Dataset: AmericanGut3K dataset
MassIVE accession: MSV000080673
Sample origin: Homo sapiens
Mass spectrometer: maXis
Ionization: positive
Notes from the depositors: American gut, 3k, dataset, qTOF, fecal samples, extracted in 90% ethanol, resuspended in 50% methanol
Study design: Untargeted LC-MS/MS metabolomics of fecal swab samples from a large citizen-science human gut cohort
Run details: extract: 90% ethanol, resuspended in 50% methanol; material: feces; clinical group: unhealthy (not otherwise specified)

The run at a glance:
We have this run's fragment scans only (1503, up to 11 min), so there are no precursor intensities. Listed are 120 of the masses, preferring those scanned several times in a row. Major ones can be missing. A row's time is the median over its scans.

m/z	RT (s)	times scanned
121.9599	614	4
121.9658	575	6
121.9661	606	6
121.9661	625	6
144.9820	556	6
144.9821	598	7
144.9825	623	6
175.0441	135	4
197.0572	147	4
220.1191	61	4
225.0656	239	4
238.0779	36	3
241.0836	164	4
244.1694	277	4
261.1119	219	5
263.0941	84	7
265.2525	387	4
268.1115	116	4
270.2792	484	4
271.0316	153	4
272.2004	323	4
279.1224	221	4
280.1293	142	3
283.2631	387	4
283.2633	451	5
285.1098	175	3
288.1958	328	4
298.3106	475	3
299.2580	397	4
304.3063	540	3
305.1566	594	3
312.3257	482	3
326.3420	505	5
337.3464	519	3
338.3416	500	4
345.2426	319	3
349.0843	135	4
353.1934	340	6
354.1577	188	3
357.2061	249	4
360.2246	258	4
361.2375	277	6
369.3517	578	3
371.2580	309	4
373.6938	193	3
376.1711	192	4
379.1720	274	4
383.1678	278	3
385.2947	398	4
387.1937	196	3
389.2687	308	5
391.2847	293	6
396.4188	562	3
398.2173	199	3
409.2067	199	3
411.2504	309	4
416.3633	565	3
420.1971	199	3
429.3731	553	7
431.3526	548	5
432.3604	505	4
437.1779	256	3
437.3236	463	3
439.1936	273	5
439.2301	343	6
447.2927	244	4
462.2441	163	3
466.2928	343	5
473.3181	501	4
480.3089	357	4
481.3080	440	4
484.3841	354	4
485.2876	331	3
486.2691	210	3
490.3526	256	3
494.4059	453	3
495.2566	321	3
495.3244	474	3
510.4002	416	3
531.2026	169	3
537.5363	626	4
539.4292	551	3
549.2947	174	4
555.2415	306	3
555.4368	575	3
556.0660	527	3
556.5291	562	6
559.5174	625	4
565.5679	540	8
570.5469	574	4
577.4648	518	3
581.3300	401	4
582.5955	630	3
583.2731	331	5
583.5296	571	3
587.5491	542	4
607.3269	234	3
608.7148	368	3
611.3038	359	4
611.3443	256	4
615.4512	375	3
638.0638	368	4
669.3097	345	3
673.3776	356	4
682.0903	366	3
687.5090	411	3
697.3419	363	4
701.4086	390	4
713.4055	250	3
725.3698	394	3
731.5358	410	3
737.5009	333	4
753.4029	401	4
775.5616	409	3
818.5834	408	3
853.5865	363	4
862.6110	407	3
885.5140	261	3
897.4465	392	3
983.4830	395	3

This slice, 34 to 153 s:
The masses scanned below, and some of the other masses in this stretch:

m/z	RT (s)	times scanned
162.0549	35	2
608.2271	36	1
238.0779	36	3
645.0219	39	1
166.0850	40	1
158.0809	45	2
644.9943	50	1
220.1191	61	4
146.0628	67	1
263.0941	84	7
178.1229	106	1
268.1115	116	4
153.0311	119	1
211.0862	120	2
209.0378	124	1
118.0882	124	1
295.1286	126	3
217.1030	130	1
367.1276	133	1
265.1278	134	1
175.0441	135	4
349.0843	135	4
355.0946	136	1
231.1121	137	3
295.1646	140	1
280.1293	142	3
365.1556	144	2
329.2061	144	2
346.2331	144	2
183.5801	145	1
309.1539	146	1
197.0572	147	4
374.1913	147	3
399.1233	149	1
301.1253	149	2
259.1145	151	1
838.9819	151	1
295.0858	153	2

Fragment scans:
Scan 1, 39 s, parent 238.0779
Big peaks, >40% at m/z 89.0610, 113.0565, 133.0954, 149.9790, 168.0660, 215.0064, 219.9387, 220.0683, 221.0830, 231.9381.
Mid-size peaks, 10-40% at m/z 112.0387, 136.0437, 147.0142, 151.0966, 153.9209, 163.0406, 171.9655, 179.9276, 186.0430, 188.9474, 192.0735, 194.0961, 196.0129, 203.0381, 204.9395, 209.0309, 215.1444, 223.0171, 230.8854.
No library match. No formula scored well. Precursor loses C3H9NO2 to 147.0142. Small ions: 112.0387 C5H6NO2+.

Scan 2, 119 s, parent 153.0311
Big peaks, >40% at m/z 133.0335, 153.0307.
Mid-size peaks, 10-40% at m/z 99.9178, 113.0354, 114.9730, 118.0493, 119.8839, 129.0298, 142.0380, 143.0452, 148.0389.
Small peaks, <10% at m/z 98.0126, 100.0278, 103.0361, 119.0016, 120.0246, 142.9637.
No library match. No formula scored well.

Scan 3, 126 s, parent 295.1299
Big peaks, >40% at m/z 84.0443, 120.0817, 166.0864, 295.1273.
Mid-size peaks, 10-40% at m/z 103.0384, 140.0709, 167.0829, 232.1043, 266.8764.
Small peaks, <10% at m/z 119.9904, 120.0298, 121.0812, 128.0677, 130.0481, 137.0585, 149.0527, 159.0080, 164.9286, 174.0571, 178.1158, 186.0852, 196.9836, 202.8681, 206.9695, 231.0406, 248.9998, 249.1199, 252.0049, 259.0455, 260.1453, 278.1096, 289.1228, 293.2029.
[M+H]+ of C14H18N2O5; best candidate, uncertain: Glutamylphenylalanine, NC(CCC(=O)NC(Cc1ccccc1)C(=O)O)C(=O)O. This scan alone may not settle the call. Estimated probability 0.52.
Fragment ions:
- m/z 84.0443 C4H6NO+
- m/z 103.0384 C4H7O3+ (C10H12N2O2 lost)
- m/z 120.0298 C3H6NO4+ (C11H13NO lost)
- m/z 137.0585 C8H9O2+ (C6H10N2O3 lost)
- m/z 140.0709 C7H10NO2+ (C7H9NO3 lost)
- m/z 166.0864 C9H12NO2+ (C5H7NO3 lost)
- m/z 295.1273 precursor
Ranked candidates for C14H18N2O5 [M+H]+:
- Glutamylphenylalanine, NC(CCC(=O)NC(Cc1ccccc1)C(=O)O)C(=O)O (0.52)
- something else (0.48)

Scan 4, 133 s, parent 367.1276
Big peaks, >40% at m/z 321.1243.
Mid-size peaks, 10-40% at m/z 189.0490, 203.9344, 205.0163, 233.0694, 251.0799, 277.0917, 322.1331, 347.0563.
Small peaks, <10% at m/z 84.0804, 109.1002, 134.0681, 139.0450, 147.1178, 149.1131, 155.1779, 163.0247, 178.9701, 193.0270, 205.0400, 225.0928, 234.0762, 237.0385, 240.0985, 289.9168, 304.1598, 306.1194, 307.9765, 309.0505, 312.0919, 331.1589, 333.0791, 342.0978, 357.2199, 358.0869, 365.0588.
Ion formula probably C20H19N2O5+. This scan alone may not settle the call.

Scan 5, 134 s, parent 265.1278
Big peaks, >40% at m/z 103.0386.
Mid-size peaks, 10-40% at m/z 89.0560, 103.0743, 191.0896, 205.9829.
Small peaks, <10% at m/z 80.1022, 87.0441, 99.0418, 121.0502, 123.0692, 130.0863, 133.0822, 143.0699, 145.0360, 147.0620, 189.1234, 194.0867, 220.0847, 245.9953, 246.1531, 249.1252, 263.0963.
Ion formula probably C11H21O7+. May be an in-source fragment. Estimated probability 0.67.
Fragment ions:
- m/z 87.0441 C4H7O2+ (C7H14O5 lost)
- m/z 103.0386 C4H7O3+ (C7H14O4 lost)
- m/z 103.0743 C5H11O2+ (C6H10O5 lost)
- m/z 121.0502 C4H9O4+ (C7H12O3 lost)
- m/z 143.0699 C7H11O3+ (C4H10O4 lost)

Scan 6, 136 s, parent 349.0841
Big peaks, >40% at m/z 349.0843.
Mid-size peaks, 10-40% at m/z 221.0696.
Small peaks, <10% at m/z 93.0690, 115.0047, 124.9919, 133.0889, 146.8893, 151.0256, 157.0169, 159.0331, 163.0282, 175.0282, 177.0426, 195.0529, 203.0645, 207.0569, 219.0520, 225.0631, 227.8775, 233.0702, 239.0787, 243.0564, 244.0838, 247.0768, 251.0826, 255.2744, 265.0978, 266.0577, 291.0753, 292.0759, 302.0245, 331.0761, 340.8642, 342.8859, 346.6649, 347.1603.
Reads as metal adduct ion. Estimated probability 0.53.

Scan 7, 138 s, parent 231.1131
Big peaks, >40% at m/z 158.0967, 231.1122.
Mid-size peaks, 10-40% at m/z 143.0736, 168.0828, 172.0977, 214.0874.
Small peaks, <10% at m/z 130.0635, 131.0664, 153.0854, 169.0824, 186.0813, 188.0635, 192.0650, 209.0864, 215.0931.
Likely formula C13H14N2O2 ([M+H]+, ion C13H15N2O2+). Estimated probability 0.77.
Fragment ions:
- m/z 158.0967 C11H12N+ (C2H3NO2 lost)
- m/z 231.1122 precursor
Ranked candidates for C13H14N2O2 [M+H]+:
- Tetrahydroharman-3-carboxylic acid, CC1NC(C(=O)O)Cc2c1[nH]c1ccccc21 (0.15)
- N-[2-(2-methyl-1H-indol-3-yl)ethyl]-2-oxoacetamide, Cc1[nH]c2ccccc2c1CCNC(=O)C=O (0.05)
- something else (0.80)

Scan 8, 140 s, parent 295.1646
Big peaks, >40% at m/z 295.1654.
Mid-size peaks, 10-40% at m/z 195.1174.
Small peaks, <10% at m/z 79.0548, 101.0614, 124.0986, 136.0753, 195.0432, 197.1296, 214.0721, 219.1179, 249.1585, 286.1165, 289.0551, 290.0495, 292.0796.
Ion formula C15H23N2O4+; adduct and structure open. This scan alone may not settle the call.

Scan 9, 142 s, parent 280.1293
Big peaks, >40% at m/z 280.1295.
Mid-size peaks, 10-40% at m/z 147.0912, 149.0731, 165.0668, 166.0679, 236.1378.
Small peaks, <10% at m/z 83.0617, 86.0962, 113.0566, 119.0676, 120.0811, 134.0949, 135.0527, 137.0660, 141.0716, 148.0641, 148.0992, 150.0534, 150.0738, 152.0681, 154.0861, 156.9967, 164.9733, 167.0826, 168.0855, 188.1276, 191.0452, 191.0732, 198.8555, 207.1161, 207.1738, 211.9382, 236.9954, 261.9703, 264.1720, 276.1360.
Ion formula C13H18N3O4+; adduct and structure open. This scan alone may not settle the call.

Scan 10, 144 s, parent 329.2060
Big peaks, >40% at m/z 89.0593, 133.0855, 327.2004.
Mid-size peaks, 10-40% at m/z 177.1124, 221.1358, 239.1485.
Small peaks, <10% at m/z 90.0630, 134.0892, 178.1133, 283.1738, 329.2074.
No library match. No formula scored well. Small ions: 133.0855 C6H13O3+, 89.0593 C4H9O2+. Often a marker: 133.0855 (polyethylene glycol unit), 89.0593 (polyethylene glycol unit); isomers are possible.

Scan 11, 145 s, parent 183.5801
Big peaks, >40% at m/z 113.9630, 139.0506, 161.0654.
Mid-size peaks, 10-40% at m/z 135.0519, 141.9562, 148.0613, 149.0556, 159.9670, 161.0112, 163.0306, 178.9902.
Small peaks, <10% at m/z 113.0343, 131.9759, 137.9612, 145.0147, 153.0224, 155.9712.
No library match. No formula scored well.

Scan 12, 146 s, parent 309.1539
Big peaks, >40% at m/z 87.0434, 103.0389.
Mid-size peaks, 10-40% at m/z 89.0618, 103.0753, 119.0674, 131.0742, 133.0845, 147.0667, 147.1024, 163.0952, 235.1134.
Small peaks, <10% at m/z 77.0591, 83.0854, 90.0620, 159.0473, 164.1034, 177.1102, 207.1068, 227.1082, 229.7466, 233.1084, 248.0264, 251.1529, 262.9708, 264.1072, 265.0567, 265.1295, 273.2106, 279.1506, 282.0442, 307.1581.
Ion formula probably C13H25O8+. This scan alone may not settle the call. Estimated probability 0.72.
Fragment ions:
- m/z 77.0591 C3H9O2+
- m/z 83.0854 C6H11+
- m/z 87.0434 C4H7O2+
- m/z 103.0389 C4H7O3+
- m/z 103.0753 C5H11O2+
- m/z 163.0952 C7H15O4+ (C6H10O4 lost)
Ranked candidates for C13H24O8 [M+H]+:
- O=C(O)CCOCCOCCOCCOCC1OCCO1 (0.06)
- CCOC(=O)CCOCCOCCOCCOCC(=O)O (0.05)
- O=C(OCCCCO)OCCCOC(=O)OCCCCO (0.03)
- something else (0.86)

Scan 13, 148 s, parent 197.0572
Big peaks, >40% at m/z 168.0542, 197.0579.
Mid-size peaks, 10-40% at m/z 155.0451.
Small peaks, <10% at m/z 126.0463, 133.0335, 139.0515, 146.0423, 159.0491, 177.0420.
Ion formula probably C11H10NaO2+. This ion alone may not settle the call. Estimated probability 0.76.
Fragment ions:
- m/z 126.0463 C10H6+•
- m/z 168.0542 C10H9NaO+•
- m/z 197.0579 precursor

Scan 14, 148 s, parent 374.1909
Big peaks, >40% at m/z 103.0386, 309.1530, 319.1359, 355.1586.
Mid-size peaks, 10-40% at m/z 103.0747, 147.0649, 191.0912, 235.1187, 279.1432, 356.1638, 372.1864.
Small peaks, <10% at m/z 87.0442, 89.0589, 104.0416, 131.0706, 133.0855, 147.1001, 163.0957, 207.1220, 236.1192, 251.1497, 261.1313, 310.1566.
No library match. No formula scored well. Small ions: 147.0649 C6H11O4+, 133.0855 C6H13O3+, 103.0747 C5H11O2+, 103.0386 C4H7O3+.

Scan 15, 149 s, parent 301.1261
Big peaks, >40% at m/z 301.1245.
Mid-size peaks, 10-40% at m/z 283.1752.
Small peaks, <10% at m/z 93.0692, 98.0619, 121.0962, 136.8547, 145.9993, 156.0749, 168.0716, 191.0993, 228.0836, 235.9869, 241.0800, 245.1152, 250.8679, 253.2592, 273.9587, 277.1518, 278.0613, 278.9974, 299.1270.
Ion formula C12H22NaO7+; adduct and structure open. This ion alone may not settle the call.

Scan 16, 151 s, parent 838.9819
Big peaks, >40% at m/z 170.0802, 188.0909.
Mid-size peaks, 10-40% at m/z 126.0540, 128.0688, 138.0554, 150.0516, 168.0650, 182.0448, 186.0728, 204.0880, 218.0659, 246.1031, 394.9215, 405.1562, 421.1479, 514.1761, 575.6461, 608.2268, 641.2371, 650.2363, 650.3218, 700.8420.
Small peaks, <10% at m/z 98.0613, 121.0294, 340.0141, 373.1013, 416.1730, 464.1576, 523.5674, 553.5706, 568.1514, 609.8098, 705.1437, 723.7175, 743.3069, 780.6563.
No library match. No formula scored well. Small ions: 170.0802 C8H12NO3+, 168.0650 C8H10NO3+.

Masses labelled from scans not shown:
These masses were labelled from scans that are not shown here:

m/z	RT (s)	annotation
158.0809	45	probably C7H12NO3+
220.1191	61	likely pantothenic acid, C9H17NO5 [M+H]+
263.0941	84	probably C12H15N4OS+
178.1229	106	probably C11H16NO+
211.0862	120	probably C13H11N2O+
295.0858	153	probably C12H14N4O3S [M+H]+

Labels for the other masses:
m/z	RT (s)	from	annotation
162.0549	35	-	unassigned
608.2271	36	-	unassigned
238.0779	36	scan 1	unassigned
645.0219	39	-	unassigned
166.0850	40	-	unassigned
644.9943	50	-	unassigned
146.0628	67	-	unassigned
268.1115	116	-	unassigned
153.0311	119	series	probably a PEG-type polymer or detergent, one of a series 44.026 Da apart in neutral mass
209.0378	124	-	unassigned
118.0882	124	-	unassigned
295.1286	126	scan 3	tentatively Glutamylphenylalanine, C14H18N2O5 [M+H]+
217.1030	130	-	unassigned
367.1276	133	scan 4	tentatively C20H19N2O5+
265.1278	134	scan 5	tentatively C11H21O7+
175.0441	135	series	probably a PEG-type polymer or detergent, one of a series 44.026 Da apart in neutral mass
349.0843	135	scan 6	probably a metal adduct ion
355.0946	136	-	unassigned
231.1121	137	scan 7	probably C13H14N2O2 [M+H]+
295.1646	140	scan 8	probably C15H23N2O4+
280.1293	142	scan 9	probably C13H18N3O4+
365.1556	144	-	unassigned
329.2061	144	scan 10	unassigned
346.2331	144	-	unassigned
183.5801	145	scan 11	unassigned
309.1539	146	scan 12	tentatively C13H25O8+
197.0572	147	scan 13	tentatively C11H10NaO2+, in a PEG-type series, so probably a contaminant
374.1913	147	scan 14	unassigned
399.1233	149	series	probably a PEG-type polymer or detergent, one of a series 44.026 Da apart in neutral mass
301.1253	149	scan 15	probably C12H22NaO7+
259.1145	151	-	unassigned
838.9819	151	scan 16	unassigned